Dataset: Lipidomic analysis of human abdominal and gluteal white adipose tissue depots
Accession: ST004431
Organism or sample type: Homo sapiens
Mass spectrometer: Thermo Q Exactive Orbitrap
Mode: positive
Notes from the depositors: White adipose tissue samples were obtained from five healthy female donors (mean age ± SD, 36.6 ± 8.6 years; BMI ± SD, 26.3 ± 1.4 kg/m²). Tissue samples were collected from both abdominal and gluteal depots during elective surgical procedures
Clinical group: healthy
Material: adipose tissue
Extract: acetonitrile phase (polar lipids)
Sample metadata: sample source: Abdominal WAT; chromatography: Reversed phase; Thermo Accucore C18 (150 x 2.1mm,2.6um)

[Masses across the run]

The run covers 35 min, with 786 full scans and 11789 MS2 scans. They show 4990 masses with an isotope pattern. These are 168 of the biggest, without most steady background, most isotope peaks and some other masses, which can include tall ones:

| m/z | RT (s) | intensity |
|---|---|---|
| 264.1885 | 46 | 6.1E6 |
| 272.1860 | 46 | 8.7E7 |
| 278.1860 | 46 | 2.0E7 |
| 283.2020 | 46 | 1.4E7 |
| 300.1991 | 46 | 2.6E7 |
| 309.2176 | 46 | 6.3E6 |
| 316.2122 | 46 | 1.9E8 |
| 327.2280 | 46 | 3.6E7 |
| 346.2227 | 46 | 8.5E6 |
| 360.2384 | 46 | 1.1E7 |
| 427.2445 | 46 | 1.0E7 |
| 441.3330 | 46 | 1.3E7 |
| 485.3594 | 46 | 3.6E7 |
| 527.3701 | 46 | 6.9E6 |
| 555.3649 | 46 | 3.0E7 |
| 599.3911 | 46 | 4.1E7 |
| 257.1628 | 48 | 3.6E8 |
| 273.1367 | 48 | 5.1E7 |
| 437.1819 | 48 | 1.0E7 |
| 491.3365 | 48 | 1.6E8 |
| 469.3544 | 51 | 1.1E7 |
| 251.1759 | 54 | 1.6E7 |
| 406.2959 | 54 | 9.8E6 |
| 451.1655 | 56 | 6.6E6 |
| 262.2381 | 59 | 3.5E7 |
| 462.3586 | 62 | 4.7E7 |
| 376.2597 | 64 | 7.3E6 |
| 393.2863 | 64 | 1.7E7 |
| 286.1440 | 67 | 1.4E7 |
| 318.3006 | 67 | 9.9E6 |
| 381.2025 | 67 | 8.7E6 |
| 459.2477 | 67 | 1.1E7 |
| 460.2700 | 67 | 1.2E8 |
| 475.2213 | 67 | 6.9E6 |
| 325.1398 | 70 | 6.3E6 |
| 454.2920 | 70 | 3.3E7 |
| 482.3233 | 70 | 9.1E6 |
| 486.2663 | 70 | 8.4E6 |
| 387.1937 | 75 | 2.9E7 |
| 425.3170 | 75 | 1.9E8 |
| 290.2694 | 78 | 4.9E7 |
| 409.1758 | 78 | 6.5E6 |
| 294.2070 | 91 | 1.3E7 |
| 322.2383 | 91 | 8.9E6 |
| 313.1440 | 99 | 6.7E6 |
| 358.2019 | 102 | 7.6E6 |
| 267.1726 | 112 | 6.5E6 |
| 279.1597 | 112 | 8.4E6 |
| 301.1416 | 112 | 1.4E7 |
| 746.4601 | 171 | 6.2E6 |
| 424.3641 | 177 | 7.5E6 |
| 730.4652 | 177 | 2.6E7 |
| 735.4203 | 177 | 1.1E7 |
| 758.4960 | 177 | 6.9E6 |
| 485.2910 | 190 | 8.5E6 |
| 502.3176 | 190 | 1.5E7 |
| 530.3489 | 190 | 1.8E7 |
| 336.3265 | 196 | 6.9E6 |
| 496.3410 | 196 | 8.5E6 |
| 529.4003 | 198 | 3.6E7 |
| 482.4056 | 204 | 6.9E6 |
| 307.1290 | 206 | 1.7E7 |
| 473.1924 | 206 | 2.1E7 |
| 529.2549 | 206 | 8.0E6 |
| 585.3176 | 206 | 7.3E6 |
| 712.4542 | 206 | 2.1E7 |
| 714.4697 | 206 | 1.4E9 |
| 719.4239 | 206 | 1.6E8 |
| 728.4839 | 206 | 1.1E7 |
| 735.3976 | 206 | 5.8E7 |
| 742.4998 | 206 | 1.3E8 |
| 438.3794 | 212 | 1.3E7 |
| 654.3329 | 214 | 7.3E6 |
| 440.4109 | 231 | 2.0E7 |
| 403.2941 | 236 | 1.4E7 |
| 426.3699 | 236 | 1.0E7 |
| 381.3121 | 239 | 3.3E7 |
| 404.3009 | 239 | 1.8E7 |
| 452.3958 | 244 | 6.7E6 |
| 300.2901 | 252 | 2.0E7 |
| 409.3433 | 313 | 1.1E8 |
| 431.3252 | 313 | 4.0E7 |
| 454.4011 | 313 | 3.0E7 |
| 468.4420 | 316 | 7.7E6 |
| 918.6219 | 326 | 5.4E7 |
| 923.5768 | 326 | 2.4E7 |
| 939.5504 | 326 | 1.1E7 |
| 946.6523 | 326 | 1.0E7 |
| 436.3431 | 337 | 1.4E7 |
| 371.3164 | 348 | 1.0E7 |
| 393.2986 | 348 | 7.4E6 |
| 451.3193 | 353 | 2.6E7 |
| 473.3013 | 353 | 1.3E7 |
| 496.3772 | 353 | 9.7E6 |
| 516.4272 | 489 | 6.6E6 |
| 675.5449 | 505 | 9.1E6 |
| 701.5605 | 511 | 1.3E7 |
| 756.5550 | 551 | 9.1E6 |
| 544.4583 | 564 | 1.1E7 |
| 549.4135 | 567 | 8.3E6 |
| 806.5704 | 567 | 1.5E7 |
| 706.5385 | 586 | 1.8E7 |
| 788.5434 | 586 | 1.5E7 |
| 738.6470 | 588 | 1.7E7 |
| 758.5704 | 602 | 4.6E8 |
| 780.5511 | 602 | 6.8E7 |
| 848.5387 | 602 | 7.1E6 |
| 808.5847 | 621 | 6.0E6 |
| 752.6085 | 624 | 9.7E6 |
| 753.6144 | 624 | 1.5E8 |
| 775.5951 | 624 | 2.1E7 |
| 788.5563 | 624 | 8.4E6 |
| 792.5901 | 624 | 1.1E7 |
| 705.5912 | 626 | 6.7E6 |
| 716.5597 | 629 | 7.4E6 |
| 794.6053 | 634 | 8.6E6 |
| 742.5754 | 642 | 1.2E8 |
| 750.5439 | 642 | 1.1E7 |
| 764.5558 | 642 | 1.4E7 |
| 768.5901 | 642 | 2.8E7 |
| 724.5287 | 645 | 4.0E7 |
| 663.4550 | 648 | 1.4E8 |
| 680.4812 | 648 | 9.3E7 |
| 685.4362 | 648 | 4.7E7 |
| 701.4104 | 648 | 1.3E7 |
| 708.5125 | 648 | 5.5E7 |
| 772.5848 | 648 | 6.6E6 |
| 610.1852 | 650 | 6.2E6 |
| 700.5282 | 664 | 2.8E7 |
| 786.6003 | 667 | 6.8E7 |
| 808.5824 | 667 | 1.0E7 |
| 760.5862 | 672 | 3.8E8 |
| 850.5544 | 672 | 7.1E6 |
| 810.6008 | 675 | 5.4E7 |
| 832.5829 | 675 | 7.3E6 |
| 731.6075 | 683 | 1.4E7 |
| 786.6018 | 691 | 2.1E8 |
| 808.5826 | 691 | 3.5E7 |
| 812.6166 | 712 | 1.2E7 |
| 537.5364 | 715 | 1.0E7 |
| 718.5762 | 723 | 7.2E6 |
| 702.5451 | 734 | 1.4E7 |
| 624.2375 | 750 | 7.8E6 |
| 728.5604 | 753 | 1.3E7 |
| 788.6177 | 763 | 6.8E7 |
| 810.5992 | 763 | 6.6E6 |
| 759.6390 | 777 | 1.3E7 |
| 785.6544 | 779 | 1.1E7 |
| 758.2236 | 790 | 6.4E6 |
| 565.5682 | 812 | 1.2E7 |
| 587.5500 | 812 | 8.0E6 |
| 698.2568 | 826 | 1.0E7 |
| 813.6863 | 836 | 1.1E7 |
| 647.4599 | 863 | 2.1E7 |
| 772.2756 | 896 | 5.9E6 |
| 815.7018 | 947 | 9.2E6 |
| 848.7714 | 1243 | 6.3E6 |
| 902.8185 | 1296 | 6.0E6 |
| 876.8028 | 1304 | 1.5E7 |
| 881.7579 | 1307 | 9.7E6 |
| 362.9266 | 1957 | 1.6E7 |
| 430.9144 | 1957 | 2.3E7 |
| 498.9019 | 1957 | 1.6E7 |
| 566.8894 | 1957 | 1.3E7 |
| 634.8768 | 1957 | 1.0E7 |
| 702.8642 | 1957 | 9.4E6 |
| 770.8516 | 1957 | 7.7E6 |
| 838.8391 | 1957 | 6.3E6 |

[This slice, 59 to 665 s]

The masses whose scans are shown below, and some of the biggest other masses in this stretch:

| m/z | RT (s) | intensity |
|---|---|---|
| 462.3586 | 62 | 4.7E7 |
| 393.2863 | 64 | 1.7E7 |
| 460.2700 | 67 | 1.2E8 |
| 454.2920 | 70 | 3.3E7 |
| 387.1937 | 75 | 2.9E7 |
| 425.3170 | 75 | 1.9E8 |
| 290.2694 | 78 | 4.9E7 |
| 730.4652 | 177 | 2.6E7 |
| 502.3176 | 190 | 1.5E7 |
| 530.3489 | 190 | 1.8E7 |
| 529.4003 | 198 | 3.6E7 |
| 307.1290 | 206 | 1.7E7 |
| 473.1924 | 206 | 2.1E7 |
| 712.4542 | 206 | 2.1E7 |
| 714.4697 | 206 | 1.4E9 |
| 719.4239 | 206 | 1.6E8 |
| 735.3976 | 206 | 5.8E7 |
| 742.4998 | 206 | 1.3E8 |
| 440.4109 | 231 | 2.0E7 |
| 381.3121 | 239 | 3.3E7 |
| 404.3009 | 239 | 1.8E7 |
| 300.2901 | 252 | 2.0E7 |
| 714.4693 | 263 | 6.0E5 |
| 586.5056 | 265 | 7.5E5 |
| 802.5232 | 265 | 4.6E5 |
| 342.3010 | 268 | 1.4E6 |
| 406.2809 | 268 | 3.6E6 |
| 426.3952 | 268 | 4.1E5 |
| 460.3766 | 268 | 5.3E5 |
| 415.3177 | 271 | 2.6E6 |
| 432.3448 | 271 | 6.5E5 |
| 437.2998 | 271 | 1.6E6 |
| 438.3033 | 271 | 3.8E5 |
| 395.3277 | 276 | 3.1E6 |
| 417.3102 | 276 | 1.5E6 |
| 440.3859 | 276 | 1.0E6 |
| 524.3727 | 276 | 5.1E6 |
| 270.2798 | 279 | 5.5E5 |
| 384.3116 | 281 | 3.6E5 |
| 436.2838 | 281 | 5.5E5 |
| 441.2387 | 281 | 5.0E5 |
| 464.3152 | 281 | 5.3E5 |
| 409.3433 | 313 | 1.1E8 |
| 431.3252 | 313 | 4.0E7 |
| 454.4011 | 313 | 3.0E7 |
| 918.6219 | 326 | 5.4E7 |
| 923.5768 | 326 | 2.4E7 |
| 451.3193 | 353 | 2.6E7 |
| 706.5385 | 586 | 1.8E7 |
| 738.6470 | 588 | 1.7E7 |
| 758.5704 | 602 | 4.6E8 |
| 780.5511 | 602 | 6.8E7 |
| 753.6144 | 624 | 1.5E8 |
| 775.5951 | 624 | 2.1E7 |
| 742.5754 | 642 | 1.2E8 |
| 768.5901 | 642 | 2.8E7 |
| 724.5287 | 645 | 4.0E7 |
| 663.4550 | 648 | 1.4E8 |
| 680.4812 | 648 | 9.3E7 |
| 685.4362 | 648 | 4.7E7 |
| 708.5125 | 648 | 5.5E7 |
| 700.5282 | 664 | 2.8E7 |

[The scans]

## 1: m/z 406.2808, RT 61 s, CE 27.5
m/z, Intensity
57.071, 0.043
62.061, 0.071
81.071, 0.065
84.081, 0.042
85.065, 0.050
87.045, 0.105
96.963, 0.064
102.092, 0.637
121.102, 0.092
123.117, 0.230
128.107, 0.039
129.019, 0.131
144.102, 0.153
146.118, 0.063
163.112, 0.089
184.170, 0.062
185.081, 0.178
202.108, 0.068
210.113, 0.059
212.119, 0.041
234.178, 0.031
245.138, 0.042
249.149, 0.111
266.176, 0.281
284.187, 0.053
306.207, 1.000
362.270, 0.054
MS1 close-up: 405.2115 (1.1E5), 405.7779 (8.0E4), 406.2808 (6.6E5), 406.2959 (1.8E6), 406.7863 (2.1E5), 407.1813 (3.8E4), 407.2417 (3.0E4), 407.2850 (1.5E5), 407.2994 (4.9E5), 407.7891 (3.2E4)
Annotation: Composition C20H40NO7+; not identified further. A better scan would help confirm this. The spectrum may be mixed.

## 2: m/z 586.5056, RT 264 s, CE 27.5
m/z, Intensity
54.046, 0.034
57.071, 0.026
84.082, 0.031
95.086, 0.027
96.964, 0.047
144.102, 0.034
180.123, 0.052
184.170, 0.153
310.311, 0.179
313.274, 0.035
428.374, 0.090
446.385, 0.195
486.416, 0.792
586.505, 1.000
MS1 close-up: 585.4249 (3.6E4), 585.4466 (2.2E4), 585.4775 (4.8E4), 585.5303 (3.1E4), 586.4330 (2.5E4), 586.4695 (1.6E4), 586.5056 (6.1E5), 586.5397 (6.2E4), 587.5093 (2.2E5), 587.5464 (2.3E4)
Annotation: Fragment formulas: 486.416 C28H56NO5+, 446.385 C25H52NO5+. Composition C34H68NO6+; not identified further.

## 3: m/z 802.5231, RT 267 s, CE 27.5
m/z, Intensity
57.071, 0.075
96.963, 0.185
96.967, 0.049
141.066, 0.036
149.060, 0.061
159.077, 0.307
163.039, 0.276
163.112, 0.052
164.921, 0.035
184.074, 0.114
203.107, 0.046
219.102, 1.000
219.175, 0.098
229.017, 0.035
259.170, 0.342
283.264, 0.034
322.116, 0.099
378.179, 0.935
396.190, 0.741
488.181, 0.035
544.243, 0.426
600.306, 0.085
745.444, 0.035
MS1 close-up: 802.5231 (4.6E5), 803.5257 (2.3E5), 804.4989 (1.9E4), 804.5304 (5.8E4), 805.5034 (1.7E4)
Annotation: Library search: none. No confident formula. By mass alone: 163.112 C11H15O+, 159.077 C6H11N2O3+.

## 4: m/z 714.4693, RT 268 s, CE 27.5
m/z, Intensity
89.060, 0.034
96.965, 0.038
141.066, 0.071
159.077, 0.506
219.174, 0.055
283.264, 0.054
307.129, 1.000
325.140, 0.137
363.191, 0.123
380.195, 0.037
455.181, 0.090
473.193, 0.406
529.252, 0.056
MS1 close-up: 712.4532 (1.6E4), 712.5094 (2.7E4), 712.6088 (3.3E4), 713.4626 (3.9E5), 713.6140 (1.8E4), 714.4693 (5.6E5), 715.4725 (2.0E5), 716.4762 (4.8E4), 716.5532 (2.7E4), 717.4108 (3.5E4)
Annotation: Likely Antioxidant 697, CC(C)(C)c1cc(CCC(=O)OCCNC(=O)C(=O)NCCOC(=O)CCc2cc(C(C)(C)C)c(O)c(C(C)(C)C)c2)cc(C(C)(C)C)c1O (C40H60N2O8, [M+NH4]+).
Candidates for C40H60N2O8 [M+NH4]+, with the chance of each: Antioxidant 697, CC(C)(C)c1cc(CCC(=O)OCCNC(=O)C(=O)NCCOC(=O)CCc2cc(C(C)(C)C)c(O)c(C(C)(C)C)c2)cc(C(C)(C)C)c1O (0.83); none of these (0.17)

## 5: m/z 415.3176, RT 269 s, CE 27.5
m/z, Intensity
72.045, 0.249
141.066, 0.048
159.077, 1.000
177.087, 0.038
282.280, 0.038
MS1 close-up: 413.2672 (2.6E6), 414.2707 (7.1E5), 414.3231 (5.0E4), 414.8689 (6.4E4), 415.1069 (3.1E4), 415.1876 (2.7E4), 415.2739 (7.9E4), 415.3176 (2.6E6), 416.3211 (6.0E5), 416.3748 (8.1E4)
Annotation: Fragment formulas: 159.077 C6H11N2O3+, 141.066 C6H9N2O2+, 72.045 C3H6NO+. Formula only (level 4): C22H42N2O5, [M+H]+.

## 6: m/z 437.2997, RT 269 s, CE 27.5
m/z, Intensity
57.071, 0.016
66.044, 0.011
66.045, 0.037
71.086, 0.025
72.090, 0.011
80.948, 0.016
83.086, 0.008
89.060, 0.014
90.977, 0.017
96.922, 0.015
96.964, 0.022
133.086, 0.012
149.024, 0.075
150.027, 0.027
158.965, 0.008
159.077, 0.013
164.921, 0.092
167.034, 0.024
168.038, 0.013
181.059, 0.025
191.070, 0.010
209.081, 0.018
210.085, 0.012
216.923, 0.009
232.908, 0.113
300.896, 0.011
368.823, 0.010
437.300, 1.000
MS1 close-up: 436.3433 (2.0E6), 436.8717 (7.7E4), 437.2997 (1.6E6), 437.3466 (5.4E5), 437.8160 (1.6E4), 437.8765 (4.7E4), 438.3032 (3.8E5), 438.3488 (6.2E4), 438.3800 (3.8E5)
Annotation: Appears at about the same time as scan 5, and the two masses fit one molecule, C22H42N2O5, as [M+H]+ there and [M+Na]+ here. Without that clue: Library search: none. No confident formula. By mass alone: 159.077 C6H11N2O3+, 133.086 C6H13O3+, 89.060 C4H9O2+, 83.086 C6H11+, 71.086 C5H11+.

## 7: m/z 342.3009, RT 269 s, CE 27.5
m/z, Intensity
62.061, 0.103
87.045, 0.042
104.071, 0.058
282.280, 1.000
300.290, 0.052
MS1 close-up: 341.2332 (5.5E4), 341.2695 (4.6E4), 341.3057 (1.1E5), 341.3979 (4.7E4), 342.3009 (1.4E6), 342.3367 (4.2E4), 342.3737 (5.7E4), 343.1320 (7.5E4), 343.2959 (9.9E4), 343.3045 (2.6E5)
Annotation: Ion C20H40NO3+, likely [M+H]+ of C20H39NO3; structure open.

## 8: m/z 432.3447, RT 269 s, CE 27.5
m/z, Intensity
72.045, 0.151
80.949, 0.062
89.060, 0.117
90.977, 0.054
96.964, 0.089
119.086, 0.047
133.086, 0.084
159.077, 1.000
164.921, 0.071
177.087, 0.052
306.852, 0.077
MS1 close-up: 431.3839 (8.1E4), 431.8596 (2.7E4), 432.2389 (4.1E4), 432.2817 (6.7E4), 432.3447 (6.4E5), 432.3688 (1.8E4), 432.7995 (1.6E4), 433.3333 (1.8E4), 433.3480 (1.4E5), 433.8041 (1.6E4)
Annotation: Appears at about the same time as scan 5, and together they fit one molecule, C22H42N2O5, as [M+H]+ there and [M+NH4]+ here. Going by this scan only: Best ion formula, uncertain: C25H47NNaO3+. This ion alone may not settle the call.

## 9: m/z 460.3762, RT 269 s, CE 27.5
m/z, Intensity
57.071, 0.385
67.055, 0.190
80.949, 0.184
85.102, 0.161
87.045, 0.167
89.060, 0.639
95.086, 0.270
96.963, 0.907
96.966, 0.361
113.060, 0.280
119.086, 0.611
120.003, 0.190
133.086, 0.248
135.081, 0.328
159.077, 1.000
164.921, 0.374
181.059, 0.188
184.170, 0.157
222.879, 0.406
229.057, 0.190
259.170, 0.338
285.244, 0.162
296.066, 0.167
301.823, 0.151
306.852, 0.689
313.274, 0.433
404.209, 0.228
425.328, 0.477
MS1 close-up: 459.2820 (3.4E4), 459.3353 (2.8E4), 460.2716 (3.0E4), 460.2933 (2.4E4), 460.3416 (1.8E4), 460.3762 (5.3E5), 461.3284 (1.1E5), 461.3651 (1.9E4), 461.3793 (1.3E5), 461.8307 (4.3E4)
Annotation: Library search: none. No confident formula. By mass alone: 159.077 C6H11N2O3+, 135.081 C9H11O+, 119.086 C9H11+, 113.060 C6H9O2+, 89.060 C4H9O2+.

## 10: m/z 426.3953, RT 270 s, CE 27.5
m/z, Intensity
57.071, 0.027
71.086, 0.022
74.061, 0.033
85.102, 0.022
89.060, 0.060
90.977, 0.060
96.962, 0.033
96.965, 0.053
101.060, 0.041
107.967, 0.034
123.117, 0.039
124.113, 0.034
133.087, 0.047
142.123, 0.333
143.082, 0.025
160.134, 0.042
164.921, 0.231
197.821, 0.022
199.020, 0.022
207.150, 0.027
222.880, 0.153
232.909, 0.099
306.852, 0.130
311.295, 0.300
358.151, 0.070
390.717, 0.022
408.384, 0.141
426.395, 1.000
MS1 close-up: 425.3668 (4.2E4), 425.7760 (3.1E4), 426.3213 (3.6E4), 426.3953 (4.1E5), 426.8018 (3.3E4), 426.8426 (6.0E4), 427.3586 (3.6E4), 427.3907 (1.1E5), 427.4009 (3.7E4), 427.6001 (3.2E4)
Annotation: Fragment formulas: 160.134 C8H18NO2+, 142.123 C8H16NO+. Best ion formula, uncertain: C26H52NO3+.

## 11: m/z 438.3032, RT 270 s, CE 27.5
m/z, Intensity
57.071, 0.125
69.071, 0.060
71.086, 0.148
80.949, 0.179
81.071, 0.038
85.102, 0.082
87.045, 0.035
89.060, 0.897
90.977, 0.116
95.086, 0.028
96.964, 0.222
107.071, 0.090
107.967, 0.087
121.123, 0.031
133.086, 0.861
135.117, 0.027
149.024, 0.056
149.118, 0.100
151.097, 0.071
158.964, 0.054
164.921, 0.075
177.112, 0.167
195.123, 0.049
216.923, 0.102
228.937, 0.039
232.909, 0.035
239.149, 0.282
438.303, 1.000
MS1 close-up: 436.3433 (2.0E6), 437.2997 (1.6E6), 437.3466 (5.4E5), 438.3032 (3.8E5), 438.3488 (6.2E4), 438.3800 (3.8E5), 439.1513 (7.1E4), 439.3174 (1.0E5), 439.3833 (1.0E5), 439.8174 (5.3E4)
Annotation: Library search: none. No confident formula. By mass alone: 149.118 C7H17O3+, 133.086 C6H13O3+, 107.071 C4H11O3+, 89.060 C4H9O2+, 71.086 C5H11+. The spectrum may be mixed.

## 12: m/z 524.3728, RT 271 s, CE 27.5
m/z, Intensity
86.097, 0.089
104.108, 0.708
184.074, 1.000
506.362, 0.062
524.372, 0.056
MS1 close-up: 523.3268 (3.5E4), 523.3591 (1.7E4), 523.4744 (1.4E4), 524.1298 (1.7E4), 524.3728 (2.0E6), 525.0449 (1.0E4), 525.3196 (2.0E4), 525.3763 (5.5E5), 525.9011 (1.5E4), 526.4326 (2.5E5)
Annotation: Assigned ions: 184.074 C5H15NO4P+, 104.108 C5H14NO+. Level 3: LPC 18:0 | C26H54NO7P | [M+H]+.

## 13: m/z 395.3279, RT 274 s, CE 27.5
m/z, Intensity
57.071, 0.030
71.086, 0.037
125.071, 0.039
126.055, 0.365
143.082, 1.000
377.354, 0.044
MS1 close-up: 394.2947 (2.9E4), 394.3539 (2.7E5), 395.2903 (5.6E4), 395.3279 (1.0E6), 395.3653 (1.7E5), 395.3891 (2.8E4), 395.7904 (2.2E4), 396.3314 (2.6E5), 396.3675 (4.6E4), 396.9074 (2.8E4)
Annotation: Assigned product ions: 143.082 C6H11N2O2+, 126.055 C6H8NO2+. Best formula C23H42N2O3 as [M+H]+; not identified further.

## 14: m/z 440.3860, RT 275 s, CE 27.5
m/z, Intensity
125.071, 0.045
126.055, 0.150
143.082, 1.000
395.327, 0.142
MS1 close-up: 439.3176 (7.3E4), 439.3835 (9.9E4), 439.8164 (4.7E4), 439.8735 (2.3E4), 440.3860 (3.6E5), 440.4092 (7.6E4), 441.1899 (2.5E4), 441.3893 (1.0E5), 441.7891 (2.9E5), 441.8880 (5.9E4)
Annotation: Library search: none. Formula candidates: C25H50N3O3+ 0.41. By mass alone: 143.082 C6H11N2O2+, 126.055 C6H8NO2+.

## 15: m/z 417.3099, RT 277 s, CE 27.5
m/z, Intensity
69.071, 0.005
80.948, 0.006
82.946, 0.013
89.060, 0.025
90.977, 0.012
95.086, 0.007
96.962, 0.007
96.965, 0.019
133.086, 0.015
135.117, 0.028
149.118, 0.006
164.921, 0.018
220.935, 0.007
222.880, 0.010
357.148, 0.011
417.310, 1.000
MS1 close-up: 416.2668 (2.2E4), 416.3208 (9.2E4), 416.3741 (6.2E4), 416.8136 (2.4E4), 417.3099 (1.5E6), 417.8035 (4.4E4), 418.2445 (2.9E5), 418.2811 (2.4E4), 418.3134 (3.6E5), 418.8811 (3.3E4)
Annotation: Comes out with scan 13, and together they fit one molecule, C23H42N2O3, as [M+H]+ there and [M+Na]+ here. From this scan alone: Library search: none. No confident formula. By mass alone: 149.118 C7H17O3+, 135.117 C10H15+, 133.086 C6H13O3+, 95.086 C7H11+, 89.060 C4H9O2+.

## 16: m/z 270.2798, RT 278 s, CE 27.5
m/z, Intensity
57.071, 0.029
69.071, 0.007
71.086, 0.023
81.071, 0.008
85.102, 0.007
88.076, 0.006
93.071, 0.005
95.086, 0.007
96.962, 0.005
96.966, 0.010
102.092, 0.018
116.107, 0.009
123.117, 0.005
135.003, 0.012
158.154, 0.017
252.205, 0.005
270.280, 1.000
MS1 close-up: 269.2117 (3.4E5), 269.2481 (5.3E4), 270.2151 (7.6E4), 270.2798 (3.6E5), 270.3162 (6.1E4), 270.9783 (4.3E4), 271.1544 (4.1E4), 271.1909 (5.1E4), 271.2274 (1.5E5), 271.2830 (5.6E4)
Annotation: Fragment formulas: 71.086 C5H11+, 57.071 C4H9+. Ion C17H36NO+, likely [M+H]+ of C17H35NO; structure open.
Candidates for C17H35NO [M+H]+, with the chance of each: Heptadecanamide, CCCCCCCCCCCCCCCCC(N)=O (0.09); 7-methyl-N-octyloctanamide, CCCCCCCCNC(=O)CCCCCC(C)C (0.07); N-octylnonanamide, CCCCCCCCNC(=O)CCCCCCCC (0.03); none of these (0.81)

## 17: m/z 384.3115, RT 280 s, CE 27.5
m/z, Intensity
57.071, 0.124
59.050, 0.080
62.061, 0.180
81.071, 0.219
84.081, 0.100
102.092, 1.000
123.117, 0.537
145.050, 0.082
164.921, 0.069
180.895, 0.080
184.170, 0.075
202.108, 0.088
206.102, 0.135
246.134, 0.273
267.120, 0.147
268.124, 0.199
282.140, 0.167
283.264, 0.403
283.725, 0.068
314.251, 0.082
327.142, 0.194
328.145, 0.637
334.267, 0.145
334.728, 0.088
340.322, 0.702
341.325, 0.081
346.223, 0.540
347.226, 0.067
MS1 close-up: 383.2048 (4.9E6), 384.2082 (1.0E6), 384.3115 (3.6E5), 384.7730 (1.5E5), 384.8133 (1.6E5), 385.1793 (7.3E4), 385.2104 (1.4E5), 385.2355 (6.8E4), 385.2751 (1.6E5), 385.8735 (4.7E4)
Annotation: Best ion formula, uncertain: C22H42NO4+. The spectrum may be mixed.

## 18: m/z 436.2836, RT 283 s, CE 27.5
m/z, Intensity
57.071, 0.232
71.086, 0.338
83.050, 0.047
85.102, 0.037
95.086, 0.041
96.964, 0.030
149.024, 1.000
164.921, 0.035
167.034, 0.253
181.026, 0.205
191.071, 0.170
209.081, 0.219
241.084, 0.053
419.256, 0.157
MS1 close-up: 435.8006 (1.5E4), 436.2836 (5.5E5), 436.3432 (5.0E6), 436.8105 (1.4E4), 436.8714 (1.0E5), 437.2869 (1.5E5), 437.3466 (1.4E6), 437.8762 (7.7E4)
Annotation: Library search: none. Formula candidates: C21H43NO6P+ 0.82. Assuming C21H43NO6P+: fragment formulas: 149.024 C8H5O3+, 71.086 C5H11+. The spectrum may be mixed.

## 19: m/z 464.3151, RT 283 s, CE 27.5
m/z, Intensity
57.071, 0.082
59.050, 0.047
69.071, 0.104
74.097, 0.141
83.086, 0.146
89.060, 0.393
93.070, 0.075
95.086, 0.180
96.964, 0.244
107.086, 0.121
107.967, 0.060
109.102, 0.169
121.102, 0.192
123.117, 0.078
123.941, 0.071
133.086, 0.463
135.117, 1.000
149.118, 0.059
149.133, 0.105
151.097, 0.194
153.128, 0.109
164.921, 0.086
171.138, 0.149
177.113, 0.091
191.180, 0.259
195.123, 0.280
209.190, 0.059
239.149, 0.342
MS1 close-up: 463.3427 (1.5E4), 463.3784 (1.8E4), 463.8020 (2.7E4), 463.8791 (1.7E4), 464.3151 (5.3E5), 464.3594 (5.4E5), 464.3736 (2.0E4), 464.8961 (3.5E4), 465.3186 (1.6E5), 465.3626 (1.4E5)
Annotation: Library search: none. Formula candidates: C23H47NO6P+ 0.75. Top candidate: [M+H]+ of C23H46NO6P. Assuming C23H47NO6P+: assigned product ions: 191.180 C14H23+, 135.117 C10H15+. The spectrum may be mixed.

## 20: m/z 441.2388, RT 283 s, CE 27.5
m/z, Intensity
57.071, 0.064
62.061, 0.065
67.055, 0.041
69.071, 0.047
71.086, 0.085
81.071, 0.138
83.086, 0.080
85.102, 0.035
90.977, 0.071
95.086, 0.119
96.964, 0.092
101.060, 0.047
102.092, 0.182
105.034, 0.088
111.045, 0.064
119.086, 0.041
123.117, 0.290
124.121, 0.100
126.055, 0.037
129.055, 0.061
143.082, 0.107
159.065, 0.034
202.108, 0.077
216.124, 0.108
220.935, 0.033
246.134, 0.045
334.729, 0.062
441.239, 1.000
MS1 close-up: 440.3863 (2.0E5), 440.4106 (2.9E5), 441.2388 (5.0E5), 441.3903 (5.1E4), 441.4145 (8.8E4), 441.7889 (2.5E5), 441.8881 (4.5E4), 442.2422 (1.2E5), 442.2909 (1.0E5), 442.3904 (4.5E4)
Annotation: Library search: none. Formula candidates: C25H33N2O5+ 0.55. Top candidate: [M+H]+ of C25H32N2O5. Assuming C25H33N2O5+: fragment formulas: 123.117 C9H15+, 102.092 C5H12NO+, 81.071 C6H9+.

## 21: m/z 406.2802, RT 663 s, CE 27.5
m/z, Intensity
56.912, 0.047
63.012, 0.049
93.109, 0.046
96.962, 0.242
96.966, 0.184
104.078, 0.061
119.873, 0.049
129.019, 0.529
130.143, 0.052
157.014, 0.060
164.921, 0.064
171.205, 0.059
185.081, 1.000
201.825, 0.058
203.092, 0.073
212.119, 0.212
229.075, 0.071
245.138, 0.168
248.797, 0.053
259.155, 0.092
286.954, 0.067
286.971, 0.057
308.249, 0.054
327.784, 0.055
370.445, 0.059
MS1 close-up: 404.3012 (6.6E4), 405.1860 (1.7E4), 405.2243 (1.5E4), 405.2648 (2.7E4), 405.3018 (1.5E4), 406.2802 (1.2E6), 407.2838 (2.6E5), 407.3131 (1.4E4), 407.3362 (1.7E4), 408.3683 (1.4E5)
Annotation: Ion C20H40NO7+, likely [M+NH4]+ of C20H36O7; structure open. A better scan would help confirm this.
Candidates for C20H36O7 [M+NH4]+, with the chance of each: CCCCCCOC(=O)C(O)(CC(=O)OCCCC)CC(=O)OCCCC (0.16); CCCCCCOC(=O)CC(O)(CC(=O)OCCCC)C(=O)OCCCC (in silico) (0.09); none of these (0.75)

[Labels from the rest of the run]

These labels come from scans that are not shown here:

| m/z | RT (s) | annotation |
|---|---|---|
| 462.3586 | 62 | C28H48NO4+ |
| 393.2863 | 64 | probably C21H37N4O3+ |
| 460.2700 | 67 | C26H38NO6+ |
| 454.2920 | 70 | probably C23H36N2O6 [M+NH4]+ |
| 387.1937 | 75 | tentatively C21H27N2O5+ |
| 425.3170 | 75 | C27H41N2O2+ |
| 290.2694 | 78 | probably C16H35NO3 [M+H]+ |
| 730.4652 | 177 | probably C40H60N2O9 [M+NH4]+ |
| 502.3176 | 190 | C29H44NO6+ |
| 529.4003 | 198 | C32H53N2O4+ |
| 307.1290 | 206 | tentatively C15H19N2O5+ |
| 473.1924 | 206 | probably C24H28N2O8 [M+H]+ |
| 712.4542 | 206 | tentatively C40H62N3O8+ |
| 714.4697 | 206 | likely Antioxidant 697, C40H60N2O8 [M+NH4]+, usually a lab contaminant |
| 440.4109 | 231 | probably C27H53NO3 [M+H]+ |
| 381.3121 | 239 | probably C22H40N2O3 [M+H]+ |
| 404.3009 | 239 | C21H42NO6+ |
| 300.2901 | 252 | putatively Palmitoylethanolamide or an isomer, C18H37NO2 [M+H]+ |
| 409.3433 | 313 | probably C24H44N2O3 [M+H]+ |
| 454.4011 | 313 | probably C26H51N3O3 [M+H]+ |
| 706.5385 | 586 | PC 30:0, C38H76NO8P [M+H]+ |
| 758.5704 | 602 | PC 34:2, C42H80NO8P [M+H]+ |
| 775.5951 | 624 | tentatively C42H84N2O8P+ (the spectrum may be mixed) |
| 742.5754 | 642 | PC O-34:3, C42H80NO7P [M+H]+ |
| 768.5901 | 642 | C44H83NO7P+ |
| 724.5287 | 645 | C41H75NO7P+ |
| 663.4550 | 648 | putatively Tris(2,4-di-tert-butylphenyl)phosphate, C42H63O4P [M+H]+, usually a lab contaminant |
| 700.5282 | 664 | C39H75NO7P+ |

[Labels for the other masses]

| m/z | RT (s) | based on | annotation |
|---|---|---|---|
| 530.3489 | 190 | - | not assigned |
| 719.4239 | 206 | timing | probably [M+Na]+ of the molecule that gives 714.4697 (likely Antioxidant 697), usually a lab contaminant |
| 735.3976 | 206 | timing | probably [M+K]+ of the molecule that gives 714.4697 (likely Antioxidant 697), usually a lab contaminant |
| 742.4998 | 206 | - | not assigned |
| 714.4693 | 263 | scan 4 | likely Antioxidant 697, C40H60N2O8 [M+NH4]+, usually a lab contaminant |
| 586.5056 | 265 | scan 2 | C34H68NO6+ |
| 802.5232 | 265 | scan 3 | not assigned |
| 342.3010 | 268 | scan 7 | probably C20H39NO3 [M+H]+ |
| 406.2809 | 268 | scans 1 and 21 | probably C20H36O7 [M+NH4]+ |
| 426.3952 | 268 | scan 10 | tentatively C26H52NO3+ |
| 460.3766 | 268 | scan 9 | not assigned |
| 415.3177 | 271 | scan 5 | probably C22H42N2O5 [M+H]+ |
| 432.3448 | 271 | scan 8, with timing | tentatively C25H47NNaO3+, though it may just be [M+NH4]+ of the molecule that gives 415.3177 (C22H42N2O5) |
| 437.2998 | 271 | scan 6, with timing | probably [M+Na]+ of the molecule that gives 415.3177 (C22H42N2O5) |
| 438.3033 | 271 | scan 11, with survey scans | probably an isotope peak of 437.2998 |
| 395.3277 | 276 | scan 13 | probably C23H42N2O3 [M+H]+ |
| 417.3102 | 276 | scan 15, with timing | probably [M+Na]+ of the molecule that gives 395.3277 (C23H42N2O3) |
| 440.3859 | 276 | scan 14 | not assigned |
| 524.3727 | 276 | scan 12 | LPC 18:0, C26H54NO7P [M+H]+ |
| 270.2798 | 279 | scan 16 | probably C17H35NO [M+H]+ |
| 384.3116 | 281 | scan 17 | tentatively C22H42NO4+ (the spectrum may be mixed) |
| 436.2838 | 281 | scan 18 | not assigned |
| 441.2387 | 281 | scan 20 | not assigned |
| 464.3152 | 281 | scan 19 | not assigned |
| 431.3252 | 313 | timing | probably [M+Na]+ of the molecule that gives 409.3433 (C24H44N2O3) |
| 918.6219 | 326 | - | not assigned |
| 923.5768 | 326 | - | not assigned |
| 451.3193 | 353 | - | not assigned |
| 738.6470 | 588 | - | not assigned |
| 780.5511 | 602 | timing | probably [M+Na]+ of the molecule that gives 758.5704 (PC 34:2) |
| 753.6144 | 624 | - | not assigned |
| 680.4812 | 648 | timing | probably [M+NH4]+ of the molecule that gives 663.4550 (putatively Tris(2,4-di-tert-butylphenyl)phosphate), usually a lab contaminant |
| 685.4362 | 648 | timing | probably [M+Na]+ of the molecule that gives 663.4550 (putatively Tris(2,4-di-tert-butylphenyl)phosphate), usually a lab contaminant |
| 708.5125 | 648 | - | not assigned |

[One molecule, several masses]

- At 206 s, 3 masses probably come from one molecule, likely Antioxidant 697 (C40H60N2O8), usually a lab contaminant: 714.4697 [M+NH4]+, 719.4239 [M+Na]+ and 735.3976 [M+K]+.
- At 271 s, 2 masses probably come from one molecule, C22H42N2O5: 415.3177 [M+H]+ and 437.2998 [M+Na]+.
- At 276 s, 2 masses probably come from one molecule, C23H42N2O3: 395.3277 [M+H]+ and 417.3102 [M+Na]+.
- At 313 s, 2 masses probably come from one molecule, C24H44N2O3: 409.3433 [M+H]+ and 431.3252 [M+Na]+.
- At 602 s, 2 masses probably come from one molecule, PC 34:2 (C42H80NO8P): 758.5704 [M+H]+ and 780.5511 [M+Na]+.
- At 648 s, 3 masses probably come from one molecule, putatively Tris(2,4-di-tert-butylphenyl)phosphate (C42H63O4P), usually a lab contaminant: 663.4550 [M+H]+, 685.4362 [M+Na]+ and 680.4812 [M+NH4]+.